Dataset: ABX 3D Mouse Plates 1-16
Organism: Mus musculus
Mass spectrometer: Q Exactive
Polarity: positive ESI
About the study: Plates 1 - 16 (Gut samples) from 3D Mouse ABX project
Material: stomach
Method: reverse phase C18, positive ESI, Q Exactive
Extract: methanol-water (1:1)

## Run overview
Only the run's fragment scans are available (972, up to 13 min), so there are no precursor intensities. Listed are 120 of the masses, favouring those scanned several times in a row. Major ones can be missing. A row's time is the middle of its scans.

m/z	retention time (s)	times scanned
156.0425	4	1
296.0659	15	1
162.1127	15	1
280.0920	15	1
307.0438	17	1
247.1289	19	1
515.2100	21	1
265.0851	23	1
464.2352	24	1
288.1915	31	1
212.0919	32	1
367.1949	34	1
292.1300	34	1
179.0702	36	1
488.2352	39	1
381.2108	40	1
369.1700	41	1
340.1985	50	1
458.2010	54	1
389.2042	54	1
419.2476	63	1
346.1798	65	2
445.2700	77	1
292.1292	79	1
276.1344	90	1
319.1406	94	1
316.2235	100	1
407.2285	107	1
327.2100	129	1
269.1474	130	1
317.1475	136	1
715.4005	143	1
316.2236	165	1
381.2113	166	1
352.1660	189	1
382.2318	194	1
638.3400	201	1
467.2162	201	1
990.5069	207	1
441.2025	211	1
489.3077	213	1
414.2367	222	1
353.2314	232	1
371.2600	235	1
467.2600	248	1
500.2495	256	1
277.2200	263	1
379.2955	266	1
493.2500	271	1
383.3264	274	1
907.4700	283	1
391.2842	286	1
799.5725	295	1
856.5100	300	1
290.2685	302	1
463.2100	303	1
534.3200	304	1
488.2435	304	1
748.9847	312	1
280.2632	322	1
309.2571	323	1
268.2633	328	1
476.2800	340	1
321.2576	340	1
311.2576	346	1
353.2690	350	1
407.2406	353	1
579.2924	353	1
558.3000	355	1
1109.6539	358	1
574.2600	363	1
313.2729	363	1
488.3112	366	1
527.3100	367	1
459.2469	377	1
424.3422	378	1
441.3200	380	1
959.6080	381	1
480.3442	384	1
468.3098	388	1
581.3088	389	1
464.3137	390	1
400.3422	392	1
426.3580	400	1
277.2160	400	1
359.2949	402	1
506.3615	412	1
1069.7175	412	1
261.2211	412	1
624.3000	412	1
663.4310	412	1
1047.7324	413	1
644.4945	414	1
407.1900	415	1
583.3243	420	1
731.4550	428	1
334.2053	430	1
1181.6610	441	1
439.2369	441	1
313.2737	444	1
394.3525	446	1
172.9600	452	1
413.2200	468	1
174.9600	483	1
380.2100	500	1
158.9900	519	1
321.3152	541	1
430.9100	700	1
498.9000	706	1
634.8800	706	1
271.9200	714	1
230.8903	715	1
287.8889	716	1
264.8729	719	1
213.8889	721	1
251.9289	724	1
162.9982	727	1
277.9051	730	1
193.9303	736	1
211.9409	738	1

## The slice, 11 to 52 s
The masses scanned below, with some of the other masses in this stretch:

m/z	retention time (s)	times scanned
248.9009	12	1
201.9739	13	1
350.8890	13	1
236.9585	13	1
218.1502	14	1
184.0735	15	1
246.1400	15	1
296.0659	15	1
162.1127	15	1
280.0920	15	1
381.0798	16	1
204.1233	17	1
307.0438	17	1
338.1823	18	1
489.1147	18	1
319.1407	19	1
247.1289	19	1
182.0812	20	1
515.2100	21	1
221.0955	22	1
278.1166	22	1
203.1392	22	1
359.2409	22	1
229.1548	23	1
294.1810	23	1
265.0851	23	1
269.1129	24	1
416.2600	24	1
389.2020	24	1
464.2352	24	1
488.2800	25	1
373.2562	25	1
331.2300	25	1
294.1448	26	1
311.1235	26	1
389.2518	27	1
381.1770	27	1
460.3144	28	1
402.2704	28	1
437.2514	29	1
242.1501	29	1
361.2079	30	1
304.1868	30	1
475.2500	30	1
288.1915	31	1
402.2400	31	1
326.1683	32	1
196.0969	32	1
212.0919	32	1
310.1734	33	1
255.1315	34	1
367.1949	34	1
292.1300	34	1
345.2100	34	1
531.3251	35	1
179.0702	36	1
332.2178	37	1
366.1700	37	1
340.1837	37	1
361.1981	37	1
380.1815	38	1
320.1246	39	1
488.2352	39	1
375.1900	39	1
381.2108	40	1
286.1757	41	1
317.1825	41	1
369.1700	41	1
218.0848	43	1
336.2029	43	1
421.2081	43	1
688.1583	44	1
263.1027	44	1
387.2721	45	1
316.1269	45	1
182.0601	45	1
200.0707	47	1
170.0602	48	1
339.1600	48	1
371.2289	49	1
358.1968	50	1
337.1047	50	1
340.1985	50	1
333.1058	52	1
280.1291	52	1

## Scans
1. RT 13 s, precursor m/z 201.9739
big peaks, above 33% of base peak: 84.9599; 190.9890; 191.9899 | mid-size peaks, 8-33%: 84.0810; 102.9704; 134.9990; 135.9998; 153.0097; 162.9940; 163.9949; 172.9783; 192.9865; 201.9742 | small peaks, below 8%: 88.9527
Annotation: Probably not a sample metabolite as such: calcium adduct ion, CaC9H5NCl+.

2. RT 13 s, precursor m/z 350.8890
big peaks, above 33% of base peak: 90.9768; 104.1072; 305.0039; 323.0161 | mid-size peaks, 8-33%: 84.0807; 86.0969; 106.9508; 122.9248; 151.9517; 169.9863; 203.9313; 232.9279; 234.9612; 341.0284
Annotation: Reads as inorganic or metal-containing ion. A better scan would help confirm this.

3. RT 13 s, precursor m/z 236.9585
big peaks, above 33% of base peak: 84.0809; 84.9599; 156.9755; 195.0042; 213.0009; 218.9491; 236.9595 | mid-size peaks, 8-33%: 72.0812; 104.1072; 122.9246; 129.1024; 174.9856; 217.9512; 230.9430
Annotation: Neutral losses: H2O to 218.9491. No confident formula. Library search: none.

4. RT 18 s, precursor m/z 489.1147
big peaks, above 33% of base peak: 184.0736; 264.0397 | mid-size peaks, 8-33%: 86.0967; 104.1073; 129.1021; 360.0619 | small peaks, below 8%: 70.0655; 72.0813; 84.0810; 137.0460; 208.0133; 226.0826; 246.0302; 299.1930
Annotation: Tentative: Citicoline (C14H26N4O11P2, [M+H]+), C[N+](C)(C)CCOP(=O)([O-])OP(=O)(O)OCC1OC(n2ccc(N)nc2=O)C(O)C1O, or a close isomer. Belongs to Pyrimidine nucleotides.
Fragment ions:
- 86.0967 C5H12N+
- 104.1073 C5H14NO+
- 184.0736 C5H15NO4P+
- 226.0826 C9H12N3O4+
- 360.0619 C10H20NO9P2+

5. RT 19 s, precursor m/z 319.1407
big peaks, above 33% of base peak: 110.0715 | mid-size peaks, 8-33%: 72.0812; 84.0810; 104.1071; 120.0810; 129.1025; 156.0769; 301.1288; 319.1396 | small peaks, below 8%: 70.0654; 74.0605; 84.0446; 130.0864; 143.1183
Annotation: Ion C15H19N4O4+, likely [M+H]+ of C15H18N4O4; structure open. Class: Carboxylic acids and derivatives.
Possible structures for C15H18N4O4 [M+H]+ (probability):
- histidyltyrosine, NC(Cc1cnc[nH]1)C(=O)NC(Cc1ccc(O)cc1)C(=O)O, p=0.25
- YH dipeptide, NC(Cc1ccc(O)cc1)C(=O)NC(Cc1cnc[nH]1)C(=O)O, p=0.10
- NC(Cc1ccc(O)cc1)C(=O)OC(=O)C(N)Cc1cnc[nH]1, p=0.04
- other, p=0.61
Fragment ions:
- 70.0654 C4H8N+
- 72.0812 C4H10N+
- 74.0605 C3H8NO+
- 84.0446 C4H6NO+
- 84.0810 C5H10N+
- 104.1071 C5H14NO+
- 110.0715 C5H8N3+
- 120.0810 C8H10N+
- 129.1025 C6H13N2O+
- 130.0864 C6H12NO2+
- 143.1183 C7H15N2O+
- 156.0769 C6H10N3O2+
- 301.1288 C15H17N4O3+ (H2O lost)
- 319.1396 C15H19N4O4+ precursor

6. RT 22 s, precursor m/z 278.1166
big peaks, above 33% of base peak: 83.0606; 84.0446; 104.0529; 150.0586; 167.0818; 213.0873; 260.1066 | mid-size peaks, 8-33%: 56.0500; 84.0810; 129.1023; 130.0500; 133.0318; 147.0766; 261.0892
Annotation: Ion C10H20N3O4S+, likely [M+H]+ of C10H19N3O4S; structure open. Class: Carboxylic acids and derivatives.
Possible structures for C10H19N3O4S [M+H]+ (probability):
- Gln-Met, CSCCC(NC(=O)C(N)CCC(N)=O)C(=O)O, p=0.23
- other, p=0.77
Fragment ions:
- 56.0500 C3H6N+
- 83.0606 C4H7N2+
- 84.0446 C4H6NO+
- 84.0810 C5H10N+
- 104.0529 C4H10NS+
- 129.1023 C6H13N2O+
- 130.0500 C5H8NO3+
- 133.0318 C5H9O2S+
- 147.0766 C5H11N2O3+
- 150.0586 C5H12NO2S+
- 167.0818 C8H11N2O2+
- 213.0873 C9H13N2O4+
- 260.1066 C10H18N3O3S+ (H2O lost)

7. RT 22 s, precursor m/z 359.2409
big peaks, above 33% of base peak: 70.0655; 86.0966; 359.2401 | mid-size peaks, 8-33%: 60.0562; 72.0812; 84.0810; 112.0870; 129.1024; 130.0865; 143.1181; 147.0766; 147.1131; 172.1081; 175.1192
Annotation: Ion C15H31N6O4+, likely [M+H]+ of C15H30N6O4; structure open. Class: Polypeptides.
Fragment ions:
- 70.0655 C4H8N+
- 72.0812 C4H10N+
- 84.0810 C5H10N+
- 86.0966 C5H12N+
- 112.0870 C5H10N3+
- 129.1024 C6H13N2O+
- 130.0865 C6H12NO2+
- 143.1181 C7H15N2O+
- 147.0766 C5H11N2O3+
- 147.1131 C6H15N2O2+
- 172.1081 C7H14N3O2+
- 175.1192 C6H15N4O2+
- 359.2401 C15H31N6O4+ precursor

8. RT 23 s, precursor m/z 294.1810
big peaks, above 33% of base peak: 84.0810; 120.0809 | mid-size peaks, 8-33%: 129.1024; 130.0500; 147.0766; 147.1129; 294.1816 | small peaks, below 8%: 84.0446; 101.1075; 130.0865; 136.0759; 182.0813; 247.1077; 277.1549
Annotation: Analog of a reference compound (NCCCCC(NC(=O)Cc1ccccc1)C(=O)O); mass difference +29.0265, +CH3N. Formula C15H23N3O3, [M+H]+. Treat the relationship as a lead only.
Fragment ions:
- 84.0810 C5H10N+
- 101.1075 C5H13N2+
- 120.0809 C8H10N+
- 129.1024 C6H13N2O+
- 130.0865 C6H12NO2+
- 136.0759 C8H10NO+
- 147.1129 C6H15N2O2+
- 277.1549 C15H21N2O3+ (NH3 lost)
- 294.1816 C15H24N3O3+ precursor

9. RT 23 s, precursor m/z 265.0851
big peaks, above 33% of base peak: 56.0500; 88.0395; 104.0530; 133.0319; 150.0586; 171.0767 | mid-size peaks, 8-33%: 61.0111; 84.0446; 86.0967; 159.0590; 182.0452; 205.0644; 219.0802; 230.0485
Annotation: Ion C9H17N2O5S+, likely [M+H]+ of C9H16N2O5S; structure open. Class: Carboxylic acids and derivatives.
Possible structures for C9H16N2O5S [M+H]+ (probability):
- Asp-Met, CSCCC(NC(=O)C(N)CC(=O)O)C(=O)O, p=0.47
- other, p=0.53
Fragment ions:
- 56.0500 C3H6N+
- 61.0111 C2H5S+
- 84.0446 C4H6NO+
- 86.0967 C5H12N+
- 88.0395 C3H6NO2+
- 104.0530 C4H10NS+
- 133.0319 C5H9O2S+
- 150.0586 C5H12NO2S+
- 159.0590 C6H11N2OS+
- 171.0767 C7H11N2O3+ (C2H6O2S lost)
- 182.0452 C8H8NO4+
- 205.0644 C7H13N2O3S+ (C2H4O2 lost)
- 219.0802 C8H15N2O3S+ (CH2O2 lost)
- 230.0485 C9H12NO4S+ (H2O + NH3 lost)

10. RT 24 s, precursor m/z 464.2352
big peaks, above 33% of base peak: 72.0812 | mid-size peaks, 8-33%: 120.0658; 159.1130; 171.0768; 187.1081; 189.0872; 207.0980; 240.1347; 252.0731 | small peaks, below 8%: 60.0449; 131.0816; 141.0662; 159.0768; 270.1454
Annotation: Ion C18H34N5O9+, likely [M+H]+ of C18H33N5O9; structure open. Class: Polypeptides.
Possible structures for C18H33N5O9 [M+H]+ (probability):
- CC(N)C(=O)NC(CO)C(=O)NC(C(=O)NC(CO)C(=O)NC(C(=O)O)C(C)O)C(C)C (in silico), p=0.12
- other, p=0.88
Fragment ions:
- 60.0449 C2H6NO+
- 72.0812 C4H10N+
- 120.0658 C4H10NO3+
- 131.0816 C5H11N2O2+
- 141.0662 C6H9N2O2+
- 159.0768 C6H11N2O3+
- 159.1130 C7H15N2O2+
- 171.0768 C7H11N2O3+
- 187.1081 C8H15N2O3+
- 189.0872 C7H13N2O4+
- 207.0980 C7H15N2O5+
- 240.1347 C11H18N3O3+
- 252.0731 C9H10N5O4+
- 270.1454 C12H20N3O4+

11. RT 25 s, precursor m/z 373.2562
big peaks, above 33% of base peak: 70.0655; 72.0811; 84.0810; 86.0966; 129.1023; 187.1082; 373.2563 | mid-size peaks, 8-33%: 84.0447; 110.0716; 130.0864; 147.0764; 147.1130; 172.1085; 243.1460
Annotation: Ion formula probably C16H33N6O4+.
Fragment ions:
- 70.0655 C4H8N+
- 72.0811 C4H10N+
- 84.0447 C4H6NO+
- 84.0810 C5H10N+
- 86.0966 C5H12N+
- 110.0716 C5H8N3+
- 129.1023 C6H13N2O+
- 130.0864 C6H12NO2+
- 147.0764 C5H11N2O3+
- 147.1130 C6H15N2O2+
- 172.1085 C7H14N3O2+
- 187.1082 C8H15N2O3+
- 243.1460 C10H19N4O3+
- 373.2563 C16H33N6O4+ precursor

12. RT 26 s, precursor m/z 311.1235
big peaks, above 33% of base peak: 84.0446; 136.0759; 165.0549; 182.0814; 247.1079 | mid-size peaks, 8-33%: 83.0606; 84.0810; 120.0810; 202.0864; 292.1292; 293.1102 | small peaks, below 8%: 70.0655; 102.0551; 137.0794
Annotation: Level 2: alpha-Glutamyl-Tyrosine | C14H18N2O6 | [M+H]+ | OC(=O)CCC(N)C(=O)NC(Cc1ccc(O)cc1)C(=O)O. Class: Organic acids and derivatives > Carboxylic acids and derivatives.
Fragment ions:
- 83.0606 C4H7N2+
- 84.0446 C4H6NO+
- 84.0810 C5H10N+
- 102.0551 C4H8NO2+ (piece *C(N)CCC(=O)O)
- 120.0810 C8H10N+ phenylalanine immonium
- 136.0759 C8H10NO+ tyrosine immonium
- 165.0549 C9H9O3+ (piece *C(Cc1ccc(O)cc1)C(=O)O)
- 182.0814 C9H12NO3+ (piece *NC(Cc1ccc(O)cc1)C(=O)O)
- 202.0864 C12H12NO2+
- 247.1079 C13H15N2O3+ (CH2O2 + H2O lost)

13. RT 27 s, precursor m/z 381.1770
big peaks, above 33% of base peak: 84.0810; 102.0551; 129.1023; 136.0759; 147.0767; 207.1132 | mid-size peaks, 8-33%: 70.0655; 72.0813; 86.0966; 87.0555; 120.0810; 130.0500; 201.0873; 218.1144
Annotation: [M+H]+ of C17H24N4O6; a weak lead is Tyr-Ala-Gln, CC(NC(=O)C(N)Cc1ccc(O)cc1)C(=O)NC(CCC(N)=O)C(=O)O or something close to it.
Fragment ions:
- 70.0655 C4H8N+
- 72.0813 C4H10N+
- 84.0810 C5H10N+
- 86.0966 C5H12N+
- 87.0555 C3H7N2O+
- 102.0551 C4H8NO2+
- 120.0810 C8H10N+
- 129.1023 C6H13N2O+
- 130.0500 C5H8NO3+
- 136.0759 C8H10NO+
- 147.0767 C5H11N2O3+
- 201.0873 C8H13N2O4+
- 207.1132 C11H15N2O2+
- 218.1144 C8H16N3O4+

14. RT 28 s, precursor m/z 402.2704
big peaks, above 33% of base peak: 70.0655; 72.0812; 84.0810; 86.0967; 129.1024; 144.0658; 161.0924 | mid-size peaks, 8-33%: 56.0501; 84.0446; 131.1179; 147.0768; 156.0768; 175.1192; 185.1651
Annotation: Ion C18H36N5O5+, likely [M+H]+ of C18H35N5O5; structure open.
Fragment ions:
- 56.0501 C3H6N+
- 70.0655 C4H8N+
- 72.0812 C4H10N+
- 84.0446 C4H6NO+
- 84.0810 C5H10N+
- 86.0967 C5H12N+
- 129.1024 C6H13N2O+
- 131.1179 C6H15N2O+
- 144.0658 C6H10NO3+
- 147.0768 C5H11N2O3+
- 156.0768 C6H10N3O2+
- 161.0924 C6H13N2O3+
- 175.1192 C6H15N4O2+
- 185.1651 C10H21N2O+

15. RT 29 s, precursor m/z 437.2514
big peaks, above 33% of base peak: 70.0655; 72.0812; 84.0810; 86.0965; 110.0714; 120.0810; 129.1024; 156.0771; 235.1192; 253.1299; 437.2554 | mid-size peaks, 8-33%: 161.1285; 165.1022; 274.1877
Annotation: Small ions: 161.1285 C7H17N2O2+, 156.0771 C6H10N3O2+, 129.1024 C6H13N2O+, 120.0810 C8H10N+, 110.0714 C5H8N3+, 86.0965 C5H12N+, 84.0810 C5H10N+, 72.0812 C4H10N+, 70.0655 C4H8N+. Possible markers: 120.0810 (phenylalanine immonium), 110.0714 (histidine immonium), 86.0965 (leucine or isoleucine immonium). Formula candidates: C20H33N6O5+ 0.10. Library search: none.

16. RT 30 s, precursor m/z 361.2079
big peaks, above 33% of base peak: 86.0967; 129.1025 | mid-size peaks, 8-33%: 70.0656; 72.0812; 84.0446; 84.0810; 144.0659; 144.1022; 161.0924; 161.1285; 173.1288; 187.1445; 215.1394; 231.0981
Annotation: Ion formula probably C15H29N4O6+.
Fragment ions:
- 70.0656 C4H8N+
- 72.0812 C4H10N+
- 84.0446 C4H6NO+
- 84.0810 C5H10N+
- 86.0967 C5H12N+
- 129.1025 C6H13N2O+
- 144.0659 C6H10NO3+
- 144.1022 C7H14NO2+
- 161.0924 C6H13N2O3+
- 161.1285 C7H17N2O2+
- 173.1288 C8H17N2O2+
- 187.1445 C9H19N2O2+
- 215.1394 C10H19N2O3+
- 231.0981 C9H15N2O5+

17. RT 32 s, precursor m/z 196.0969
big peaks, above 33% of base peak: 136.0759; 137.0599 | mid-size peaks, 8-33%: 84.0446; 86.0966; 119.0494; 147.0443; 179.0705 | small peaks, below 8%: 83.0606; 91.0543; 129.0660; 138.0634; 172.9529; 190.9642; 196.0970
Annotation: Neutral formula C10H13NO3 ([M+H]+); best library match Tyrosine methyl ester, SMILES COC(=O)C(N)Cc1ccc(O)cc1. Compound class: Organic acids and derivatives > Carboxylic acids and derivatives.
Fragment ions:
- 91.0543 C7H7+ benzyl/tropylium
- 119.0494 C8H7O+ (C2H7NO2 lost)
- 136.0759 C8H10NO+ tyrosine immonium
- 137.0599 C8H9O2+ (C2H5NO lost)
- 147.0443 C9H7O2+
- 179.0705 C10H11O3+ (NH3 lost)
- 196.0970 C10H14NO3+ precursor

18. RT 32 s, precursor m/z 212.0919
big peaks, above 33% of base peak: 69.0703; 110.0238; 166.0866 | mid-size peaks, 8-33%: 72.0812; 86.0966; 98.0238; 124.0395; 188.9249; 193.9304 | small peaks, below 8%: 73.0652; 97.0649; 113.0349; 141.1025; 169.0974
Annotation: Ion C10H14NO4+, likely [M+H]+ of C10H13NO4; structure open. Class: Carboxylic acids and derivatives.
Possible structures for C10H13NO4 [M+H]+ (probability):
- 2-(2,5-dioxopyrrol-1-yl)-4-methylpentanoic acid, CC(C)CC(C(=O)O)N1C(=O)C=CC1=O, p=0.18
- 2-(2,5-dioxopyrrol-1-yl)-3-methylpentanoic acid, CCC(C)C(C(=O)O)N1C(=O)C=CC1=O, p=0.08
- other, p=0.74
Fragment ions:
- 69.0703 C5H9+
- 72.0812 C4H10N+
- 73.0652 C4H9O+
- 97.0649 C6H9O+
- 98.0238 C4H4NO2+
- 110.0238 C5H4NO2+
- 124.0395 C6H6NO2+ (C4H8O2 lost)
- 166.0866 C9H12NO2+ (CH2O2 lost)

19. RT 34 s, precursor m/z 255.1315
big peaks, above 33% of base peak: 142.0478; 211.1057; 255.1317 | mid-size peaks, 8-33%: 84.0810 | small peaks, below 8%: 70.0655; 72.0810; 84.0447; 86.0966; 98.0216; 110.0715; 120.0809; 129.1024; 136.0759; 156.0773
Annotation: Ion C10H20N2NaO4+, likely [M+Na]+ of C10H20N2O4; structure open. Class: Carboxylic acids and derivatives.
Possible structures for C10H20N2O4 [M+Na]+ (probability):
- Thr-Ile, CCC(C)C(NC(=O)C(N)C(C)O)C(=O)O, p=0.20
- Threonylleucine, CC(C)CC(NC(=O)C(N)C(C)O)C(=O)O, p=0.10
- Ile-Thr, CCC(C)C(N)C(=O)NC(C(=O)O)C(C)O, p=0.04
- other, p=0.66
Fragment ions:
- 70.0655 C4H8N+
- 72.0810 C4H10N+
- 84.0447 C4H6NO+
- 84.0810 C5H10N+
- 86.0966 C5H12N+
- 98.0216 C2H5NNaO2+
- 120.0809 C8H10N+
- 129.1024 C6H13N2O+
- 136.0759 C8H10NO+
- 142.0478 C4H9NNaO3+
- 211.1057 C8H16N2NaO3+ (C2H4O lost)
- 255.1317 C10H20N2NaO4+ precursor

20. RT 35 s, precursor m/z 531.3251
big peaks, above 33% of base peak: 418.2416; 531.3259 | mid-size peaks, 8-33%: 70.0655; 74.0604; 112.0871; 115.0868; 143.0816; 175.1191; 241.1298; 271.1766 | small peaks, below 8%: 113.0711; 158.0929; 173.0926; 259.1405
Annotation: Ion C22H43N8O7+, likely [M+H]+ of C22H42N8O7; structure open.
Possible structures for C22H42N8O7 [M+H]+ (probability):
- CC(C)CC(NC(=O)C(CCCNC(=N)N)NC(=O)C(NC(=O)C(C)NC(=O)C(C)N)C(C)O)C(=O)O (in silico), p=0.08
- CCC(C)C(NC(=O)C(CCCNC(=N)N)NC(=O)C(NC(=O)C(C)NC(=O)C(C)N)C(C)O)C(=O)O (in silico), p=0.04
- other, p=0.88
Fragment ions:
- 70.0655 C4H8N+
- 74.0604 C3H8NO+
- 112.0871 C5H10N3+
- 113.0711 C5H9N2O+
- 115.0868 C5H11N2O+
- 143.0816 C6H11N2O2+
- 158.0929 C6H12N3O2+
- 173.0926 C7H13N2O3+
- 175.1191 C6H15N4O2+
- 241.1298 C10H17N4O3+
- 259.1405 C10H19N4O4+
- 271.1766 C12H23N4O3+
- 418.2416 C16H32N7O6+
- 531.3259 C22H43N8O7+ precursor

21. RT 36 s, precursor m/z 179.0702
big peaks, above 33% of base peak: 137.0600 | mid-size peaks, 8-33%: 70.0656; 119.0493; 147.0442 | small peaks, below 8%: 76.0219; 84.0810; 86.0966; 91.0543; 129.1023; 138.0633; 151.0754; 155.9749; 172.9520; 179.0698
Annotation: Appears at about the same time as scan 17, and together they fit one molecule, C10H13NO3, as [M+H]+ there and [M+H-NH3]+ here. The ion is then C10H11O3+.
Possible structures for C10H12O4 [M+H-H2O]+ (probability):
- 4Hydroxy3MEthoxyPhenylPropionic acid, COc1cc(CCC(=O)O)ccc1O, p=0.28
- COc1ccc(CCC(=O)O)cc1O, p=0.08
- other, p=0.64
Fragment ions:
- 91.0543 C7H7+ (C3H4O3 lost)
- 119.0493 C8H7O+ (C2H4O2 lost)
- 137.0600 C8H9O2+ (C2H2O lost)
- 147.0442 C9H7O2+ (CH4O lost)
- 151.0754 C9H11O2+ (CO lost)
- 179.0698 C10H11O3+ precursor

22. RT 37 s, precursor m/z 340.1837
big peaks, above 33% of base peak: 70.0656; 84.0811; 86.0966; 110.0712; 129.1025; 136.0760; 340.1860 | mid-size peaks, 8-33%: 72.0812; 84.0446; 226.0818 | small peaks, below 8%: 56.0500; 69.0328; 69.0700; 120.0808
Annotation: Ion C14H27N3NaO5+, likely [M+Na]+ of C14H27N3O5; structure open. This ion alone may not settle the call.
Fragment ions:
- 56.0500 C3H6N+
- 69.0328 C4H5O+
- 69.0700 C5H9+
- 70.0656 C4H8N+
- 72.0812 C4H10N+
- 84.0446 C4H6NO+
- 84.0811 C5H10N+
- 86.0966 C5H12N+
- 110.0712 C5H8N3+
- 120.0808 C8H10N+
- 129.1025 C6H13N2O+
- 136.0760 C8H10NO+
- 340.1860 C14H27N3NaO5+ precursor

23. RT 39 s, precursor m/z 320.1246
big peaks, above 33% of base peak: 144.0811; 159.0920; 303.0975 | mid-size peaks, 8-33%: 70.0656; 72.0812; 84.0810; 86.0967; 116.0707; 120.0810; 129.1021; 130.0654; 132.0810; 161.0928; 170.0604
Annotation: Likely Tryptophyl-Aspartate, NC(Cc1c[nH]c2ccccc12)C(=O)NC(CC(=O)O)C(=O)O or a close isomer (C15H17N3O5, [M+H]+). Class: Carboxylic acids and derivatives.
Fragment ions:
- 70.0656 C4H8N+
- 72.0812 C4H10N+
- 84.0810 C5H10N+
- 86.0967 C5H12N+
- 116.0707 C5H10NO2+
- 120.0810 C8H10N+
- 129.1021 C6H13N2O+
- 130.0654 C9H8N+
- 132.0810 C9H10N+
- 144.0811 C10H10N+
- 159.0920 C10H11N2+
- 161.0928 C6H13N2O3+
- 170.0604 C11H8NO+
- 303.0975 C15H15N2O5+ (NH3 lost)

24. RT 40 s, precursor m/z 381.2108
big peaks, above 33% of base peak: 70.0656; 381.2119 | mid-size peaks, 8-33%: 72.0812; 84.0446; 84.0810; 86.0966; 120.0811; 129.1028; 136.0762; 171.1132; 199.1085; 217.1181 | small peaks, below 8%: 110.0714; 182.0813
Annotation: Ion C16H30N4NaO5+, likely [M+Na]+ of C16H30N4O5; structure open. Class: Polypeptides. This ion alone may not settle the call.
Fragment ions:
- 70.0656 C4H8N+
- 72.0812 C4H10N+
- 84.0446 C4H6NO+
- 84.0810 C5H10N+
- 86.0966 C5H12N+
- 110.0714 C5H8N3+
- 120.0811 C8H10N+
- 129.1028 C6H13N2O+
- 136.0762 C8H10NO+
- 171.1132 C8H15N2O2+
- 182.0813 C9H12NO3+
- 199.1085 C9H15N2O3+
- 217.1181 C9H17N2O4+
- 381.2119 C16H30N4NaO5+ precursor

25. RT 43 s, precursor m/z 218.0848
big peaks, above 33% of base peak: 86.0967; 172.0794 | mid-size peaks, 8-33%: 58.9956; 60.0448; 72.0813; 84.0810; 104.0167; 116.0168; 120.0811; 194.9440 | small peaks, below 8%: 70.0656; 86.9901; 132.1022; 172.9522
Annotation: Ion formula probably C9H16NO3S+. Class: Carboxylic acids and derivatives.
Fragment ions:
- 58.9956 C2H3S+
- 60.0448 C2H6NO+
- 70.0656 C4H8N+
- 72.0813 C4H10N+
- 84.0810 C5H10N+
- 86.0967 C5H12N+
- 86.9901 C3H3OS+
- 104.0167 C3H6NOS+
- 116.0168 C4H6NOS+
- 120.0811 C8H10N+
- 132.1022 C6H14NO2+ (C3H2OS lost)
- 172.0794 C8H14NOS+ (CH2O2 lost)

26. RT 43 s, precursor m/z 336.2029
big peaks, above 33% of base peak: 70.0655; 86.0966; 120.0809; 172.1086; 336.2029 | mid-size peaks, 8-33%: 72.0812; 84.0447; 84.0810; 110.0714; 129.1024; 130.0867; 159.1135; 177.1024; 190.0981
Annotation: Ion C16H26N5O3+, likely [M+H]+ of C16H25N5O3; structure open. Class: Carboxylic acids and derivatives.
Possible structures for C16H25N5O3 [M+H]+ (probability):
- COC(=O)C(CCCNC(=N)N)NC(=O)C(N)Cc1ccccc1 (in silico), p=0.12
- N=C(N)NCCCCC(NC(=O)C(N)Cc1ccccc1)C(=O)O (in silico), p=0.06
- other, p=0.82
Fragment ions:
- 70.0655 C4H8N+
- 72.0812 C4H10N+
- 84.0447 C4H6NO+
- 84.0810 C5H10N+
- 86.0966 C5H12N+
- 110.0714 C5H8N3+
- 120.0809 C8H10N+
- 129.1024 C6H13N2O+
- 130.0867 C6H12NO2+
- 159.1135 C7H15N2O2+
- 172.1086 C7H14N3O2+
- 177.1024 C10H13N2O+
- 190.0981 C10H12N3O+
- 336.2029 C16H26N5O3+ precursor

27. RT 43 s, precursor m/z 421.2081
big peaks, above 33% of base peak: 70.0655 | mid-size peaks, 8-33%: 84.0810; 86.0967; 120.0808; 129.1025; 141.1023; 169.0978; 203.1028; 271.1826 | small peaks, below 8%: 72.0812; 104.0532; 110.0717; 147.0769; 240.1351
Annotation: Ion C20H29N4O6+, likely [M+H]+ of C20H28N4O6; structure open. Class: Polypeptides.
Possible structures for C20H28N4O6 [M+H]+ (probability):
- CC(NC(=O)C(C)NC(=O)C1CCCN1)C(=O)NC(Cc1ccc(O)cc1)C(=O)O (in silico), p=0.22
- other, p=0.78
Fragment ions:
- 70.0655 C4H8N+
- 72.0812 C4H10N+
- 84.0810 C5H10N+
- 86.0967 C5H12N+
- 110.0717 C5H8N3+
- 120.0808 C8H10N+
- 129.1025 C6H13N2O+
- 141.1023 C7H13N2O+
- 147.0769 C5H11N2O3+
- 169.0978 C8H13N2O2+
- 203.1028 C8H15N2O4+
- 240.1351 C11H18N3O3+

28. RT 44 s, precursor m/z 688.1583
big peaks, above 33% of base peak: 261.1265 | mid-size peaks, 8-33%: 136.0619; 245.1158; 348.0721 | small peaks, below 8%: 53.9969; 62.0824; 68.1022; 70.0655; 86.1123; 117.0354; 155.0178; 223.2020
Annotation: [M+H]+ of C21H35N7O13P2S: 3'-Dephosphocoenzyme A, CC(C)(COP(=O)(O)OP(=O)(O)OCC1OC(n2cnc3c(N)ncnc32)C(O)C1O)C(O)C(=O)NCCC(=O)NCCS. Class: Purine nucleotides.
Possible structures for C21H35N7O13P2S [M+H]+ (probability):
- 3'-Dephosphocoenzyme A, CC(C)(COP(=O)(O)OP(=O)(O)OCC1OC(n2cnc3c(N)ncnc32)C(O)C1O)C(O)C(=O)NCCC(=O)NCCS, p=0.93
- other, p=0.07
Fragment ions:
- 53.9969 C2NO+
- 70.0655 C4H8N+
- 136.0619 C5H6N5+ protonated adenine

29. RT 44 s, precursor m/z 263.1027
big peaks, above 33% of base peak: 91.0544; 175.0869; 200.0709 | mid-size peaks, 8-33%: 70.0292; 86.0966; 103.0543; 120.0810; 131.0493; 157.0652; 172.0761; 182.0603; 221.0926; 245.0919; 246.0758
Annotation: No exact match. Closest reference: Aspartame, COC(=O)C(Cc1ccccc1)N=C(O)C(N)CC(=O)O ([M+H-H2O]+ 277.1183), shifted by -14.0157 (-CH2). Ion formula C13H15N2O4+. The formula is firmer than the structure.
Fragment ions:
- 70.0292 C3H4NO+
- 91.0544 C7H7+
- 103.0543 C8H7+
- 120.0810 C8H10N+
- 131.0493 C9H7O+
- 157.0652 C11H9O+
- 172.0761 C11H10NO+ (C2H5NO3 lost)
- 175.0869 C10H11N2O+ (C3H4O3 lost)
- 182.0603 C12H8NO+
- 200.0709 C12H10NO2+ (CH5NO2 lost)
- 221.0926 C11H13N2O3+ (C2H2O lost)
- 245.0919 C13H13N2O3+ (H2O lost)
- 246.0758 C13H12NO4+ (NH3 lost)

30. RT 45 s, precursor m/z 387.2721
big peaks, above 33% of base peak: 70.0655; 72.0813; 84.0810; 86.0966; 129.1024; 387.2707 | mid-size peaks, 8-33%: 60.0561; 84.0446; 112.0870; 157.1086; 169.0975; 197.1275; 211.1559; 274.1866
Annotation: Ion C17H35N6O4+, likely [M+H]+ of C17H34N6O4; structure open. Class: Polypeptides.
Fragment ions:
- 70.0655 C4H8N+
- 72.0813 C4H10N+
- 84.0446 C4H6NO+
- 84.0810 C5H10N+
- 86.0966 C5H12N+
- 112.0870 C5H10N3+
- 129.1024 C6H13N2O+
- 157.1086 C6H13N4O+
- 169.0975 C8H13N2O2+
- 197.1275 C8H15N5O+•
- 211.1559 C10H19N4O+
- 387.2707 C17H35N6O4+ precursor

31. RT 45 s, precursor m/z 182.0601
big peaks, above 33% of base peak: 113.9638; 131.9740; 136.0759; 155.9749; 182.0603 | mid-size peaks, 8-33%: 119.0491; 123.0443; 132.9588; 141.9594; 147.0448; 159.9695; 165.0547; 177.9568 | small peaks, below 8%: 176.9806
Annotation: Composition C12H8NO+; not identified further. This ion alone may not settle the call. Much of the strong signal is not assigned to this ion.

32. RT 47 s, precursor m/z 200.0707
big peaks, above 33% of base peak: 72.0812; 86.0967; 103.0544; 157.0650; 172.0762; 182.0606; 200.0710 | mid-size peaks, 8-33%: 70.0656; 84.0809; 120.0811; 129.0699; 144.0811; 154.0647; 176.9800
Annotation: Composition C12H10NO2+; not identified further.
Possible structures (probability):
- 1-(2-phenylethenyl)pyrrole-2,5-dione, O=C1C=CC(=O)N1C=Cc1ccccc1 as [M+H]+, p=0.39
- 1-(2-hydroxy-2-phenylethyl)pyrrole-2,5-dione, O=C1C=CC(=O)N1CC(O)c1ccccc1 as [M+H-H2O]+, p=0.14
- 1-(7-bicyclo[4.2.0]octa-1,3,5-trienyl)pyrrole-2,5-dione, O=C1C=CC(=O)N1C1Cc2ccccc21 as [M+H]+, p=0.05
- other, p=0.42
Fragment ions:
- 103.0544 C8H7+ (C4H3NO2 lost)
- 129.0699 C10H9+ (C2HNO2 lost)
- 144.0811 C10H10N+ (C2O2 lost)
- 154.0647 C11H8N+ (CH2O2 lost)
- 157.0650 C11H9O+ (HNCO lost)
- 172.0762 C11H10NO+ (CO lost)
- 182.0606 C12H8NO+ (H2O lost)
- 200.0710 C12H10NO2+ precursor

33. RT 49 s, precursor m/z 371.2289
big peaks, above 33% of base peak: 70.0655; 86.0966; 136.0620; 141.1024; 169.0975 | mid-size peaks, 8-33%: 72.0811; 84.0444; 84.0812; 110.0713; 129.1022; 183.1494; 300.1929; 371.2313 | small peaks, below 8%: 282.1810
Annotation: Ion C17H31N4O5+, likely [M+H]+ of C17H30N4O5; structure open. Class: Polypeptides.
Possible structures for C17H30N4O5 [M+H]+ (probability):
- CCC(C)C(NC(=O)C1CCCN1C(=O)C(C)N)C(=O)NC(C)C(=O)O (in silico), p=0.19
- other, p=0.81
Fragment ions:
- 70.0655 C4H8N+
- 72.0811 C4H10N+
- 84.0444 C4H6NO+
- 84.0812 C5H10N+
- 86.0966 C5H12N+
- 110.0713 C5H8N3+
- 129.1022 C6H13N2O+
- 141.1024 C7H13N2O+
- 169.0975 C8H13N2O2+
- 183.1494 C10H19N2O+
- 282.1810 C14H24N3O3+ (C3H7NO2 lost)
- 300.1929 C14H26N3O4+ (C3H5NO lost)
- 371.2313 C17H31N4O5+ precursor

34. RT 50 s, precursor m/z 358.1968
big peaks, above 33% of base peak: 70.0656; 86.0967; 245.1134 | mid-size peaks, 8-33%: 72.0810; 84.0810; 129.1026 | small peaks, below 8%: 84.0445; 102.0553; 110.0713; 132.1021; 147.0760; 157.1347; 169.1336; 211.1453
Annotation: Ion formula probably C16H28N3O6+. Possibly formed in the source.
Fragment ions:
- 70.0656 C4H8N+
- 72.0810 C4H10N+
- 84.0445 C4H6NO+
- 84.0810 C5H10N+
- 86.0967 C5H12N+
- 102.0553 C4H8NO2+
- 110.0713 C5H8N3+
- 129.1026 C6H13N2O+
- 132.1021 C6H14NO2+
- 147.0760 C5H11N2O3+
- 157.1347 C8H17N2O+
- 169.1336 C9H17N2O+
- 245.1134 C10H17N2O5+

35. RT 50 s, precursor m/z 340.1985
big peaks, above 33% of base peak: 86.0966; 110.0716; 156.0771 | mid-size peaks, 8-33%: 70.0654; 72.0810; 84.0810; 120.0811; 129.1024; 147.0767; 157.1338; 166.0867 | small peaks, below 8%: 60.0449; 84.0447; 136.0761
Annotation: Ion C15H26N5O4+, likely [M+H]+ of C15H25N5O4; structure open. Class: Polypeptides.
Fragment ions:
- 60.0449 C2H6NO+
- 70.0654 C4H8N+
- 72.0810 C4H10N+
- 84.0447 C4H6NO+
- 84.0810 C5H10N+
- 86.0966 C5H12N+
- 110.0716 C5H8N3+
- 120.0811 C8H10N+
- 129.1024 C6H13N2O+
- 136.0761 C8H10NO+
- 147.0767 C5H11N2O3+
- 156.0771 C6H10N3O2+
- 157.1338 C8H17N2O+
- 166.0867 C9H12NO2+

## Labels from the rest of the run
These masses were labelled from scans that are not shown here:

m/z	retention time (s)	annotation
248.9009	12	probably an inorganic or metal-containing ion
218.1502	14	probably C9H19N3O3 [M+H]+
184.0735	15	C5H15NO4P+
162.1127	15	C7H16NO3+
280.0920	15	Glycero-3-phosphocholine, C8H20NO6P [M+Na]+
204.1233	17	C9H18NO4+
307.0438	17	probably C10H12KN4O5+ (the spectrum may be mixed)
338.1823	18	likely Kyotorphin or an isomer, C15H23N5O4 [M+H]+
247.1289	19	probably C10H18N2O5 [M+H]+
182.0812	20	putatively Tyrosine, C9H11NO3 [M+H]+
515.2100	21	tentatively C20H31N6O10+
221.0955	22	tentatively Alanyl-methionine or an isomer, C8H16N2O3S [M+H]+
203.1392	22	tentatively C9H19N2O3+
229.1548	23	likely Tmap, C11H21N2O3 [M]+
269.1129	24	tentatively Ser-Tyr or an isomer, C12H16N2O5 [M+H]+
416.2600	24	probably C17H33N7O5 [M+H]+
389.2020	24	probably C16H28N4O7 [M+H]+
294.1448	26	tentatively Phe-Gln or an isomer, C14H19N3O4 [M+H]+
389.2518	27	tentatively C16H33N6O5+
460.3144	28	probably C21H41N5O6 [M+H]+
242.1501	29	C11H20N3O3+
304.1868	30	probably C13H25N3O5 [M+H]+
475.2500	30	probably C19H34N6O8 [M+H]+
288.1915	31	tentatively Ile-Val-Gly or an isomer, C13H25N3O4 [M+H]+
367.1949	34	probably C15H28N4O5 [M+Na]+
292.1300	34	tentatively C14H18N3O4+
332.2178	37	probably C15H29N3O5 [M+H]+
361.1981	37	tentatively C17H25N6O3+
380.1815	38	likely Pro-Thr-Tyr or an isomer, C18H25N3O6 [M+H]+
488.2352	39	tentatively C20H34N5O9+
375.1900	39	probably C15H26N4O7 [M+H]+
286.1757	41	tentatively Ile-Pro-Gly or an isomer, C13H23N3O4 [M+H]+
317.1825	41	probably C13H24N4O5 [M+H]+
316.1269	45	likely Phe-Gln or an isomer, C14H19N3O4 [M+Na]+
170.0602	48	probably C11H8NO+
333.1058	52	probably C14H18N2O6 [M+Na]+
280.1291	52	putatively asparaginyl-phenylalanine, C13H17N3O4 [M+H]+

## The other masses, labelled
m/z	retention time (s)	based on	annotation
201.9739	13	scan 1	probably a calcium adduct ion
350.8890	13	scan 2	probably an inorganic or metal-containing ion
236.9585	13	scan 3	no label
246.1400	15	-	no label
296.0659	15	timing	probably [M+K]+ of the molecule that gives 280.0920 (Glycero-3-phosphocholine)
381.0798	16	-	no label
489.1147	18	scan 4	tentatively Citicoline or an isomer, C14H26N4O11P2 [M+H]+
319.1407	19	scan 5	probably C15H18N4O4 [M+H]+
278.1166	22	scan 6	probably C10H19N3O4S [M+H]+
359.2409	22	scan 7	probably C15H30N6O4 [M+H]+
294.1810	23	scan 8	probably C15H23N3O3 [M+H]+
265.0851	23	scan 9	probably C9H16N2O5S [M+H]+
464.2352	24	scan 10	probably C18H33N5O9 [M+H]+
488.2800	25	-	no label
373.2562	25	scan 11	tentatively C16H33N6O4+
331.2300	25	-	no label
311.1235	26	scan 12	putatively alpha-Glutamyl-Tyrosine, C14H18N2O6 [M+H]+
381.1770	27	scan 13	tentatively Tyr-Ala-Gln or an isomer, C17H24N4O6 [M+H]+
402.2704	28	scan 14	probably C18H35N5O5 [M+H]+
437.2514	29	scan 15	no label
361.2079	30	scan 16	tentatively C15H29N4O6+
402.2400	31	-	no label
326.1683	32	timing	probably [M+Na]+ of the molecule that gives 304.1868 (C13H25N3O5)
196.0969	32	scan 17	putatively Tyrosine methyl ester, C10H13NO3 [M+H]+
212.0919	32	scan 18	probably C10H13NO4 [M+H]+
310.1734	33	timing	probably [M+Na]+ of the molecule that gives 288.1915 (tentatively Ile-Val-Gly or an isomer)
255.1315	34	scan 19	probably C10H20N2O4 [M+Na]+
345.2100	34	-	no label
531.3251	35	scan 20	probably C22H42N8O7 [M+H]+
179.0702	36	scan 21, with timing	probably [M+H-NH3]+ of the molecule that gives 196.0969 (putatively Tyrosine methyl ester)
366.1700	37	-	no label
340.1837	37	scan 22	probably C14H27N3O5 [M+Na]+
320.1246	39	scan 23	likely Tryptophyl-Aspartate or an isomer, C15H17N3O5 [M+H]+
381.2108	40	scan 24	probably C16H30N4O5 [M+Na]+
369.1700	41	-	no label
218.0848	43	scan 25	tentatively C9H16NO3S+
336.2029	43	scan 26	probably C16H25N5O3 [M+H]+
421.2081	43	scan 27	probably C20H28N4O6 [M+H]+
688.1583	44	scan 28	3'-Dephosphocoenzyme A, C21H35N7O13P2S [M+H]+
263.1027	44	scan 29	C13H15N2O4+
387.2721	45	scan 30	probably C17H34N6O4 [M+H]+
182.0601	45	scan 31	probably C12H8NO+ (the spectrum may be mixed)
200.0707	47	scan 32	C12H10NO2+
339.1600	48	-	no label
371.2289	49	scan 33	probably C17H30N4O5 [M+H]+
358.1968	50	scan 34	tentatively C16H28N3O6+
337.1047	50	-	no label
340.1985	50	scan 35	probably C15H25N5O4 [M+H]+

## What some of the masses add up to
- At 15 s, 2 masses probably come from one molecule, Glycero-3-phosphocholine (C8H20NO6P): 280.0920 [M+Na]+ and 296.0659 [M+K]+.
- At 30 s, 2 masses probably come from one molecule, C13H25N3O5: 304.1868 [M+H]+ and 326.1683 [M+Na]+.
- At 31 s, 2 masses probably come from one molecule, tentatively Ile-Val-Gly or an isomer (C13H25N3O4): 288.1915 [M+H]+ and 310.1734 [M+Na]+.
- At 32 s, 2 masses probably come from one molecule, putatively Tyrosine methyl ester (C10H13NO3): 196.0969 [M+H]+ and 179.0702 [M+H-NH3]+.